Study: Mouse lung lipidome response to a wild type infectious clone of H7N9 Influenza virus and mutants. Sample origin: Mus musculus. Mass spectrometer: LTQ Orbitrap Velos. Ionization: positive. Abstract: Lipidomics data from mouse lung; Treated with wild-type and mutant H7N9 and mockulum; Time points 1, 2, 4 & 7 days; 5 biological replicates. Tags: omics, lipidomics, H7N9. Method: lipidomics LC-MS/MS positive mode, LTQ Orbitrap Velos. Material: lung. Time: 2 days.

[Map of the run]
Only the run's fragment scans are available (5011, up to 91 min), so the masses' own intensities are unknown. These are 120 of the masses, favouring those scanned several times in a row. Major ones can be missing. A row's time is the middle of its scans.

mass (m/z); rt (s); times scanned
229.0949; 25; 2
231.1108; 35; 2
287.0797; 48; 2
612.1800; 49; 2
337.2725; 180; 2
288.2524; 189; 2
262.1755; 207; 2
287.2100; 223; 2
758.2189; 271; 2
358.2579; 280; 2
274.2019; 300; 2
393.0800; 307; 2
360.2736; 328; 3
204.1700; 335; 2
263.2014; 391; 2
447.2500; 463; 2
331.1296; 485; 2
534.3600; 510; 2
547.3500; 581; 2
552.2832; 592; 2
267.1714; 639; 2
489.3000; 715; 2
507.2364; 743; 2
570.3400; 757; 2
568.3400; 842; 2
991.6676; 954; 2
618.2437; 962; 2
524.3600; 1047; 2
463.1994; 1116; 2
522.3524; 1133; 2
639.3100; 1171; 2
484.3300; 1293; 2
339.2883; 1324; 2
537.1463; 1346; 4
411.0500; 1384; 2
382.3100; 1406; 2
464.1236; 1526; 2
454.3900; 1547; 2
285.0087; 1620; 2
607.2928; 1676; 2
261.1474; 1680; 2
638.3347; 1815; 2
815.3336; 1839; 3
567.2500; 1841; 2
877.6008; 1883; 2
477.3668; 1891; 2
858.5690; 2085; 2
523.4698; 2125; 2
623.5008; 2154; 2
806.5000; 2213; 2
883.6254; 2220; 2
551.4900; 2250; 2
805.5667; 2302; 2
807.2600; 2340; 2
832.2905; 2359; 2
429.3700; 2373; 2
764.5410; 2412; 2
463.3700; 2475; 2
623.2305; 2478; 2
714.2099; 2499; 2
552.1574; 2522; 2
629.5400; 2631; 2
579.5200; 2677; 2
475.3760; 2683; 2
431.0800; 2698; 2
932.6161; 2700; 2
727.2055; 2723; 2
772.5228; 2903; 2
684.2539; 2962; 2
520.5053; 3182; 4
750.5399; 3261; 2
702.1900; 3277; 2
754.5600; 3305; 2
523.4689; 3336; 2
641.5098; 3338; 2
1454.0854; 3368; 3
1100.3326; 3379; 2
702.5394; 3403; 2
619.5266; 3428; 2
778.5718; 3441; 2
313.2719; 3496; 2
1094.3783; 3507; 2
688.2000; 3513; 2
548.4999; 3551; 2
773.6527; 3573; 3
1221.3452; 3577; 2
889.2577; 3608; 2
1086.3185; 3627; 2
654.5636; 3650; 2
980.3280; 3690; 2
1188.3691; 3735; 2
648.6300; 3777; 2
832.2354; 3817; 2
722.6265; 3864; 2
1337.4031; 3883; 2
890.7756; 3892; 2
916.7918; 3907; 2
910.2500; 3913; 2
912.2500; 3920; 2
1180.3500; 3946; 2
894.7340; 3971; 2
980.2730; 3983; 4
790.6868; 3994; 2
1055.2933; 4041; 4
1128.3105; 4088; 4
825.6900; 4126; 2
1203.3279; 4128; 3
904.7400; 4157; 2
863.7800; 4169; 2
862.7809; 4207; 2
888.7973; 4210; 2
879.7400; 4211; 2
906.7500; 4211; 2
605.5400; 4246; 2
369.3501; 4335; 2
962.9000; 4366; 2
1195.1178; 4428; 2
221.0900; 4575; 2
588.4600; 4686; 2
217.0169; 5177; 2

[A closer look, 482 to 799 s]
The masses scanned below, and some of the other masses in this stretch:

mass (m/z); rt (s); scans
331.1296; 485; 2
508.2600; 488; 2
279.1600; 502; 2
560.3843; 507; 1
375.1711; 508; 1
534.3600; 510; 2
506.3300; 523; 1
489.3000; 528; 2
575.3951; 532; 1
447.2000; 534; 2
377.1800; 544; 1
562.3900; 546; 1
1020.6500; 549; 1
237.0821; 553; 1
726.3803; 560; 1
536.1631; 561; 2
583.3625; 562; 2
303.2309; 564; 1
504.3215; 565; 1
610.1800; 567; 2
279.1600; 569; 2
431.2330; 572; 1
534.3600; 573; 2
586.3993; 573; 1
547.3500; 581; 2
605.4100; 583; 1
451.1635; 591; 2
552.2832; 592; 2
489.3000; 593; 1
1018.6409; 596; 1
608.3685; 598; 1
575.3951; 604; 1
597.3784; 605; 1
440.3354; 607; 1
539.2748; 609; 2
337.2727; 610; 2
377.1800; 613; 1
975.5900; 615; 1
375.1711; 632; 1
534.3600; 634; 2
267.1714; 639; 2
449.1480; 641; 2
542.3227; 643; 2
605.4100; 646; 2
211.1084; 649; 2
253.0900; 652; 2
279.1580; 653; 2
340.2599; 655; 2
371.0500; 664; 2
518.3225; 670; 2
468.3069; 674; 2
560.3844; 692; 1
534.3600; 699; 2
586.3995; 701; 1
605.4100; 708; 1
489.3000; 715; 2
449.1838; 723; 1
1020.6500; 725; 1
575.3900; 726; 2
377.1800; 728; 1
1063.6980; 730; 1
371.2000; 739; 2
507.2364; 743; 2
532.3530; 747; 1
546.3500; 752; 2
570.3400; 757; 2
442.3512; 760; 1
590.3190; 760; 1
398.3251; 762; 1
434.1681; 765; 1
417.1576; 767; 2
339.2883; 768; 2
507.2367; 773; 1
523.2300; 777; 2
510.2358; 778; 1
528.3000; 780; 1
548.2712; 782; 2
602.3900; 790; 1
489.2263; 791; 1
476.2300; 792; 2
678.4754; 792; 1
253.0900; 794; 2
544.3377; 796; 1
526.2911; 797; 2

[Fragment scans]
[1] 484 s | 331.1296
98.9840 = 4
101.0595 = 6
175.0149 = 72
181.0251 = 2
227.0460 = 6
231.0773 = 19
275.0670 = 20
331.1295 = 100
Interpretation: Best ion formula, uncertain: C15H24O6P+.
Peak formulas, by exact mass:
98.9840 = H4O4P+
101.0595 = C5H9O2+
175.0149 = C6H8O4P+
227.0460 = C10H12O4P+
231.0773 = C10H16O4P+
275.0670 = C11H16O6P+ loss of C4H8
331.1295 = precursor
Structure candidates for C15H23O6P [M+H]+, most likely first:
CCCCOP(=O)(OCC1(CO)COC1)Oc1ccccc1 (in silico) (15%)
none of these (85%)

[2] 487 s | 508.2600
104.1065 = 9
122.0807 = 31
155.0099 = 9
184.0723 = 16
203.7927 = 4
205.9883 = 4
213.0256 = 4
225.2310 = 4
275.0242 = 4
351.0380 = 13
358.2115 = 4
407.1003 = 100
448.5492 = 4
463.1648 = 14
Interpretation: Small ions: 122.0807 C4H12NO3+, 104.1065 C5H14NO+. Formula: undetermined. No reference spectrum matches.

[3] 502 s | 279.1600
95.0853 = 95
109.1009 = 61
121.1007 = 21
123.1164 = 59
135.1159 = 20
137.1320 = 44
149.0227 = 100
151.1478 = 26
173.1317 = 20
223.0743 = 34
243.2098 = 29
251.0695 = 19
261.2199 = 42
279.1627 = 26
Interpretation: Formula candidates: C13H27O4S+ 0.53. If right, neutral C13H26O4S, [M+H]+. Under C13H27O4S+: peaks explained: 173.1317 C13H17+, 151.1478 C11H19+, 137.1320 C10H17+, 135.1159 C10H15+, 123.1164 C9H15+, 121.1007 C9H13+, 109.1009 C8H13+, 95.0853 C7H11+. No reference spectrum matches.

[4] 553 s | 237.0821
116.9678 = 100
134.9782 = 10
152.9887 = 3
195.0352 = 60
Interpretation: Reads as inorganic or metal-containing ion.

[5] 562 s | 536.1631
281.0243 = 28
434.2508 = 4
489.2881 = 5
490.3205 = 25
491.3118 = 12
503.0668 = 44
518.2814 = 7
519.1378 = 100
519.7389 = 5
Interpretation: Reads as siloxane background ion. A better scan would help confirm this.

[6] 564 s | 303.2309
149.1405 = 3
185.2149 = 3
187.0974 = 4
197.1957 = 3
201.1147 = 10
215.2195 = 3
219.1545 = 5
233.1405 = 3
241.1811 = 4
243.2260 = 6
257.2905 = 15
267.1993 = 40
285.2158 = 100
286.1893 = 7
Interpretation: The ion is C20H31O2+.

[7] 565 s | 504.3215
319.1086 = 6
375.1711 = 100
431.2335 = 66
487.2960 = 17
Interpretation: Best ion formula, uncertain: C29H47NO4P+.
Peak formulas, by exact mass:
319.1086 = C17H20O4P+
375.1711 = C21H28O4P+
431.2335 = C25H36O4P+ loss of C4H11N
487.2960 = C29H44O4P+ loss of NH3
Structure candidates for C29H43O4P [M+NH4]+, most likely first:
CC(C)(C)c1cc2c(c(C(C)(C)C)c1)OP(=O)(O)Oc1c(cc(C(C)(C)C)cc1C(C)(C)C)C2 (39%)
none of these (61%)

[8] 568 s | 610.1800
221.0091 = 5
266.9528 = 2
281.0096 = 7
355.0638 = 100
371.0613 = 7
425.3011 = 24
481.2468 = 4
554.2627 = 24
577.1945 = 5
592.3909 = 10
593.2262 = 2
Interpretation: Reads as siloxane background ion. A better scan would help confirm this.

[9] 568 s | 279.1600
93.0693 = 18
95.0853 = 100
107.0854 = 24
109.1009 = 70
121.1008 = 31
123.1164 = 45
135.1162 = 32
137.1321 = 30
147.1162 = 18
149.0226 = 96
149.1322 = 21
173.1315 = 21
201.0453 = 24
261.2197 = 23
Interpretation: Small ions: 173.1315 C13H17+, 149.1322 C11H17+, 147.1162 C11H15+, 137.1321 C10H17+, 135.1162 C10H15+, 123.1164 C9H15+, 121.1008 C9H13+, 109.1009 C8H13+, 107.0854 C8H11+, 95.0853 C7H11+, 93.0693 C7H9+. Formula candidates: C13H27O4S+ 0.24. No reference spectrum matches.

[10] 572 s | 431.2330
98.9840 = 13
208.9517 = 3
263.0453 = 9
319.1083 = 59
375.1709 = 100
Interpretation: Mass differences fit C4H8 to 375.1709. Formula candidates: C25H36O4P+ 0.28. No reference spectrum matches.

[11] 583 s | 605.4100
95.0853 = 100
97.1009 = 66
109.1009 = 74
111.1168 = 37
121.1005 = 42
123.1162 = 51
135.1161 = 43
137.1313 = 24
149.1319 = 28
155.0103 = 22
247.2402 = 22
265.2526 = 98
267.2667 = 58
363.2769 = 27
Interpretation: Small ions: 149.1319 C11H17+, 135.1161 C10H15+, 123.1162 C9H15+, 121.1005 C9H13+, 111.1168 C8H15+, 109.1009 C8H13+, 97.1009 C7H13+, 95.0853 C7H11+. Formula candidates: C32H58N2NaO7+ 0.08. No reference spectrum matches.

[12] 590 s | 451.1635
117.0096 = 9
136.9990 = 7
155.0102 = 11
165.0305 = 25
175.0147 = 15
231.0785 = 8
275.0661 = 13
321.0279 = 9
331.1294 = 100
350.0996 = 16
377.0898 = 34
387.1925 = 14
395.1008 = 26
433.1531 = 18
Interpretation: Mass differences fit H2O to 433.1531, C4H8 to 395.1008. Formula: undetermined. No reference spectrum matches.

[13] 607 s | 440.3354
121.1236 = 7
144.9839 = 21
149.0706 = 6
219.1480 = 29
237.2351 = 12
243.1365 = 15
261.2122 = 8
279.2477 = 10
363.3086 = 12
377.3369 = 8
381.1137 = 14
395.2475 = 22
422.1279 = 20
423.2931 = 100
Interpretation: Best ion formula, uncertain: C25H46NO5+. A better scan would help confirm this.

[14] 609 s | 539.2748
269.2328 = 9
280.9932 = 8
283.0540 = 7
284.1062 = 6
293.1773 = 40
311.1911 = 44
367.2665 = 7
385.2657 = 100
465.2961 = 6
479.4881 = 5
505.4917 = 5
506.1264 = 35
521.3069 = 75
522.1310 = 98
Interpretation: Best ion formula, uncertain: C28H44O8P+. Another ion of the same compound would help confirm this. Much of the strong signal is not assigned to this ion.

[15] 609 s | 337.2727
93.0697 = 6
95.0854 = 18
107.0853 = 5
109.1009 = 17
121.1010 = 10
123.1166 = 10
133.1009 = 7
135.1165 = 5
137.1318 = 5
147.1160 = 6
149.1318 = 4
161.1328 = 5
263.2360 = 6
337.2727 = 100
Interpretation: Likely the lipid MG 18:2 (C21H38O4, [M+H-H2O]+).
Peak formulas, by exact mass:
93.0697 = C7H9+
95.0854 = C7H11+
107.0853 = C8H11+
109.1009 = C8H13+
121.1010 = C9H13+
123.1166 = C9H15+
133.1009 = C10H13+
135.1165 = C10H15+
137.1318 = C10H17+
147.1160 = C11H15+
149.1318 = C11H17+
161.1328 = C12H17+
263.2360 = C18H31O+ loss of C3H6O2
337.2727 = precursor

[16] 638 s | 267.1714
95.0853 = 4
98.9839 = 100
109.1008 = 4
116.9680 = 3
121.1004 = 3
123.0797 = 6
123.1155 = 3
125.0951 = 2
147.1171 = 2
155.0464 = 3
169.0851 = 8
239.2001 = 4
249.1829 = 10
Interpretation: [M+H]+ of C12H27O4P; probably Tributyl phosphate, CCCCOP(=O)(OCCCC)OCCCC or a near isomer.
Peak formulas, by exact mass:
95.0853 = C7H11+
98.9839 = H4O4P+
109.1008 = C8H13+
123.0797 = C8H11O+
Structure candidates for C12H27O4P [M+H]+, most likely first:
Tributyl phosphate, CCCCOP(=O)(OCCCC)OCCCC (44%)
none of these (56%)

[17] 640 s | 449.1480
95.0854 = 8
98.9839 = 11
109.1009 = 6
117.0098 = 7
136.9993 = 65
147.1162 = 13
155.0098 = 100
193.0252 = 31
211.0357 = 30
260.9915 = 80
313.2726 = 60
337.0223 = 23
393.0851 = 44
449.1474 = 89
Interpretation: Mass differences fit C4H8 to 393.0851. Small ions: 147.1162 C11H15+, 109.1009 C8H13+, 95.0854 C7H11+. Formula: undetermined. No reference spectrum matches.

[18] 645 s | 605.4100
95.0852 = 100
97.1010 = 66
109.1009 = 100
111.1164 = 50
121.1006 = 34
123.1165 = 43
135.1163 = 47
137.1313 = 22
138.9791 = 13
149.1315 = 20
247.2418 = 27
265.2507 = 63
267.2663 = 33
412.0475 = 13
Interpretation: Small ions: 149.1315 C11H17+, 137.1313 C10H17+, 135.1163 C10H15+, 123.1165 C9H15+, 121.1006 C9H13+, 111.1164 C8H15+, 109.1009 C8H13+, 97.1010 C7H13+, 95.0852 C7H11+. Formula candidates: C32H58N2NaO7+ 0.12; C40H58ClO2+ 0.09. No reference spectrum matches.

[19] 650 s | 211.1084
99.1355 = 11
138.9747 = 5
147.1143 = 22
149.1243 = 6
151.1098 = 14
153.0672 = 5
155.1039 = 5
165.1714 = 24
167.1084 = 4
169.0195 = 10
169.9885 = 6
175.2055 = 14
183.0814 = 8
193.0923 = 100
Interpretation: Best ion formula, uncertain: C8H20O4P+. A better scan would help confirm this. Much of the strong signal is not assigned to this ion.

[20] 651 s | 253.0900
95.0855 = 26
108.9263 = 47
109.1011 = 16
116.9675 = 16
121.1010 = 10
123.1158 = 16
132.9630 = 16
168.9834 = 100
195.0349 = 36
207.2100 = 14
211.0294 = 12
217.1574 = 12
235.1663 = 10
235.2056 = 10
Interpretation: Small ions: 123.1158 C9H15+, 121.1010 C9H13+, 109.1011 C8H13+, 95.0855 C7H11+. Formula: undetermined. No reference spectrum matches.

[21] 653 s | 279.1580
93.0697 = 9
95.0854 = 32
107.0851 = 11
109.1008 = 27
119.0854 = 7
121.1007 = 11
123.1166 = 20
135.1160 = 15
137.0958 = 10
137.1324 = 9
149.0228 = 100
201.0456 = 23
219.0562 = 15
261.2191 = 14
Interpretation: Ion C16H23O4+, likely [M+H]+ of C16H22O4; structure open. Likely class: Benzene and substituted derivatives.
Peak formulas, by exact mass:
93.0697 = C7H9+
95.0854 = C7H11+
107.0851 = C8H11+
109.1008 = C8H13+
119.0854 = C9H11+
121.1007 = C9H13+
123.1166 = C9H15+
135.1160 = C10H15+
137.0958 = C9H13O+
137.1324 = C10H17+
149.0228 = C8H5O3+

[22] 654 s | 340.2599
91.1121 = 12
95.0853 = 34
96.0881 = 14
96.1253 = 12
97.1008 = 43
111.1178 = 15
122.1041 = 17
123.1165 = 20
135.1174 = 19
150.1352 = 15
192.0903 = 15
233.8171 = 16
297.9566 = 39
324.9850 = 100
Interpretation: Small ions: 123.1165 C9H15+, 97.1008 C7H13+, 95.0853 C7H11+. Formula: undetermined. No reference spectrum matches.

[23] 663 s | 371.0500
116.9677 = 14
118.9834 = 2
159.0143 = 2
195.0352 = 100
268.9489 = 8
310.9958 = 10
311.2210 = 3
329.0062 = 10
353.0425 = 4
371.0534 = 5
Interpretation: Formula candidates: C15H16FN2O4S2+ 0.36. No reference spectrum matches.

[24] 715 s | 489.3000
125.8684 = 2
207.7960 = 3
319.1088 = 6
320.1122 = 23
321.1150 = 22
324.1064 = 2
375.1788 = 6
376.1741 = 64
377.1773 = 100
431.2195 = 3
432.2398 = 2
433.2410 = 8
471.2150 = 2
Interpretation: Formula: undetermined. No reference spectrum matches.

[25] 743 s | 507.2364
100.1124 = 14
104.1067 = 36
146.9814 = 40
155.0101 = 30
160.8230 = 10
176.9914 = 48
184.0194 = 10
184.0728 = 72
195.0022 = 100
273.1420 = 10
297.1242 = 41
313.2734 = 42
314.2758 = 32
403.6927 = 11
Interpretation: Small ions: 104.1067 C5H14NO+, 100.1124 C6H14N+. Often a marker: 104.1067 (choline); isomers are possible. Formula: undetermined. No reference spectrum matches.

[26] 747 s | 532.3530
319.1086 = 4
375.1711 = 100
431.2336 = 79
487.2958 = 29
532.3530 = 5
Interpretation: Mass differences fit C2H7N to 487.2958. Formula candidates: C31H51NO4P+ 0.35. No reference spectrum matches.

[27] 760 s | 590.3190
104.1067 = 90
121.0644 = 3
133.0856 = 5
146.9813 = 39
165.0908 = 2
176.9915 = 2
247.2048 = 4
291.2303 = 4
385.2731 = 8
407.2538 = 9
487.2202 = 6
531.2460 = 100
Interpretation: Likely the lipid LPC 22:6 (C30H50NO7P, [M+Na]+).
Peak formulas, by exact mass:
104.1067 = C5H14NO+
146.9813 = C2H5NaO4P+
247.2048 = C17H27O+
385.2731 = C25H37O3+
487.2202 = C25H37NaO6P+
531.2460 = C27H41NaO7P+ loss of C3H9N

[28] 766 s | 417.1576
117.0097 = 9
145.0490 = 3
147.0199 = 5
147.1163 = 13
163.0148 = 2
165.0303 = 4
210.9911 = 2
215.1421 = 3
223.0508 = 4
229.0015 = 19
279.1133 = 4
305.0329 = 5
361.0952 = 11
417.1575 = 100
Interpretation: Ion C19H31O6P2+, likely [M+H]+ of C19H30O6P2; structure open.
Peak formulas, by exact mass:
147.0199 = C5H8O3P+
147.1163 = C11H15+
210.9911 = C5H9O5P2+
215.1421 = C15H19O+
223.0508 = C11H12O3P+
229.0015 = C5H11O6P2+
279.1133 = C15H20O3P+
305.0329 = C11H15O6P2+
361.0952 = C15H23O6P2+ loss of C4H8
417.1575 = precursor
Structure candidates for C19H30O6P2 [M+H]+, most likely first:
CC(C)(C)c1ccc(OP2OCC3(COP(O)OC3)CO2)c(C(C)(C)C)c1 (57%)
none of these (43%)

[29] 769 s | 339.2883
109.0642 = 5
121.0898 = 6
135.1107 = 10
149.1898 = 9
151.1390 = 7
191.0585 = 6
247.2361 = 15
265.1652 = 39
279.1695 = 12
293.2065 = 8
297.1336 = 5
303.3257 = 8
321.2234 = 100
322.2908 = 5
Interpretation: The ion is C21H39O3+. A better scan would help confirm this. Much of the strong signal is not assigned to this ion.

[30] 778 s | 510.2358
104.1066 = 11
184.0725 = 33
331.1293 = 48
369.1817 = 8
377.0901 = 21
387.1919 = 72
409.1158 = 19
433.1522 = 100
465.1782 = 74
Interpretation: Mass differences fit C2H7N to 465.1782. Small ions: 104.1066 C5H14NO+. Formula candidates: C31H32N3O4+ 0.30. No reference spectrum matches.

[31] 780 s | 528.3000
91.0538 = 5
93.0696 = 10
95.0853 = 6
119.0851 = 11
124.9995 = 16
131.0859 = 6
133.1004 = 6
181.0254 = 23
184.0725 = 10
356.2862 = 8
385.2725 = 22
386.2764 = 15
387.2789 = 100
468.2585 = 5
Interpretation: Best ion formula, uncertain: C24H42N5O8+. This spectrum alone may not be enough to confirm it.

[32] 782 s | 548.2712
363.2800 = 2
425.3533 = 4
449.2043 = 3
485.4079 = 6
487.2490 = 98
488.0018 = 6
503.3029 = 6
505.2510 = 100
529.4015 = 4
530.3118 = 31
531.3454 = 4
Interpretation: The ion is C27H44NNaO7P+. A better scan would help confirm this. Much of the strong signal is not assigned to this ion.

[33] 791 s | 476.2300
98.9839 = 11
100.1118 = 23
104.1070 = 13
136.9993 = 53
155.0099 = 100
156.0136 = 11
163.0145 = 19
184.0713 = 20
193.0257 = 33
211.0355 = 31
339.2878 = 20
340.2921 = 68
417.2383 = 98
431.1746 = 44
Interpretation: Mass differences fit C2H7N to 431.1746. Small ions: 104.1070 C5H14NO+, 100.1118 C6H14N+. Formula: undetermined. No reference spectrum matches.

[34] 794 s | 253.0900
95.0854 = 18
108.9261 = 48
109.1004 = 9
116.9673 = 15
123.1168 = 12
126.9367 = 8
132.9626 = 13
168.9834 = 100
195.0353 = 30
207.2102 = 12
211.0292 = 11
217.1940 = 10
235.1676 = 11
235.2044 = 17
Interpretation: Small ions: 123.1168 C9H15+, 109.1004 C8H13+, 95.0854 C7H11+. Formula: undetermined. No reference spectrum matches.

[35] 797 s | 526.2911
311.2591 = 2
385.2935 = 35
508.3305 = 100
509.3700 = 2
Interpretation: The ion is C27H45NO7P+. A better scan would help confirm this. Much of the strong signal is not assigned to this ion.

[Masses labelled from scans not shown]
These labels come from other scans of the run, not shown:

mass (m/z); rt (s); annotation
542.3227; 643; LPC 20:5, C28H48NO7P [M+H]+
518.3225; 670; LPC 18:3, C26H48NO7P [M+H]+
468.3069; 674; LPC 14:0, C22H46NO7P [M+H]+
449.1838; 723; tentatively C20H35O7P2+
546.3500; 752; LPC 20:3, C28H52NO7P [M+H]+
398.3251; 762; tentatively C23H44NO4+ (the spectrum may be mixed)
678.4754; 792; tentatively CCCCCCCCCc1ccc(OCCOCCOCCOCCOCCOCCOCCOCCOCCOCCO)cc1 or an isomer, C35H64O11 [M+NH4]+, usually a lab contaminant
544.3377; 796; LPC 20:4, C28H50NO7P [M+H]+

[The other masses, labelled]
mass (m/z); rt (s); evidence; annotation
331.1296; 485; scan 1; tentatively C15H24O6P+
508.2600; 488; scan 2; no label
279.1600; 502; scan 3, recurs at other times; no label (perhaps background, or a peak's tail)
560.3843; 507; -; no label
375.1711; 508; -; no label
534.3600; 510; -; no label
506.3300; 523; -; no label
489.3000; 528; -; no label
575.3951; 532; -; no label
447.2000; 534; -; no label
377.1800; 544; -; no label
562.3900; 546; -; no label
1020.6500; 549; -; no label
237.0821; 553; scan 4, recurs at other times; probably an inorganic or metal-containing ion (perhaps background, or a peak's tail)
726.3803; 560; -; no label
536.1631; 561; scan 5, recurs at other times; probably a siloxane background ion (perhaps background, or a peak's tail)
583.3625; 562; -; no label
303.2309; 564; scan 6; probably C20H31O2+
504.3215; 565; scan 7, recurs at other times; tentatively C29H47NO4P+ (perhaps background, or a peak's tail)
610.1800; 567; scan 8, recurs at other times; probably a siloxane background ion (perhaps background, or a peak's tail)
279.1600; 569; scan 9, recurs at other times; no label (perhaps background, or a peak's tail)
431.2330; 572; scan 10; no label
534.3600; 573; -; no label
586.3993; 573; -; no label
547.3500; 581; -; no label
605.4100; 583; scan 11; no label
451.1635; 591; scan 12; no label
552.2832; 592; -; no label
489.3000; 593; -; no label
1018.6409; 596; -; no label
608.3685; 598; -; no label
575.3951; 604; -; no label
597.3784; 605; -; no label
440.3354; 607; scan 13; tentatively C25H46NO5+
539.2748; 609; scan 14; tentatively C28H44O8P+ (the spectrum may be mixed)
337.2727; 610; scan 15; likely MG 18:2, C21H38O4 [M+H-H2O]+
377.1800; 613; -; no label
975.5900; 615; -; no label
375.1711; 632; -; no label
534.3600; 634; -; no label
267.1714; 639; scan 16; likely Tributyl phosphate or an isomer, C12H27O4P [M+H]+, usually a lab contaminant
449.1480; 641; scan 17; no label
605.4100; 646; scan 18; no label
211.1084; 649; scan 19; tentatively C8H20O4P+ (the spectrum may be mixed)
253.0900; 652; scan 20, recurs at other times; no label (perhaps background, or a peak's tail)
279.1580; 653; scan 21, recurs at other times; probably C16H22O4 [M+H]+ (perhaps background, or a peak's tail)
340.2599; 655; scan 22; no label
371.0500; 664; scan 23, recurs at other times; no label (perhaps background, or a peak's tail)
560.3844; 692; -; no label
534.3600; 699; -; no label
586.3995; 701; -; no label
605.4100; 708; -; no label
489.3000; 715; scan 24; no label
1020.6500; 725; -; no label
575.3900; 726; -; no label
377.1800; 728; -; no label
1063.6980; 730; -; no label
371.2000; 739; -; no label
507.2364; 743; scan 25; no label
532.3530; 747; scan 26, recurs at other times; no label (perhaps background, or a peak's tail)
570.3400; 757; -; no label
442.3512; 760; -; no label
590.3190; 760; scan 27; likely LPC 22:6, C30H50NO7P [M+Na]+
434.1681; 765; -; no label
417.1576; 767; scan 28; probably C19H30O6P2 [M+H]+
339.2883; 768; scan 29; probably C21H39O3+ (the spectrum may be mixed)
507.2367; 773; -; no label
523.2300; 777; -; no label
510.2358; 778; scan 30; no label
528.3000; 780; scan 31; tentatively C24H42N5O8+
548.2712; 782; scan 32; probably C27H44NNaO7P+ (the spectrum may be mixed)
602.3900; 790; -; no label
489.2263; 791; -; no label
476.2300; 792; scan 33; no label
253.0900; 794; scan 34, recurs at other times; no label (perhaps background, or a peak's tail)
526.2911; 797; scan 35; probably C27H45NO7P+ (the spectrum may be mixed)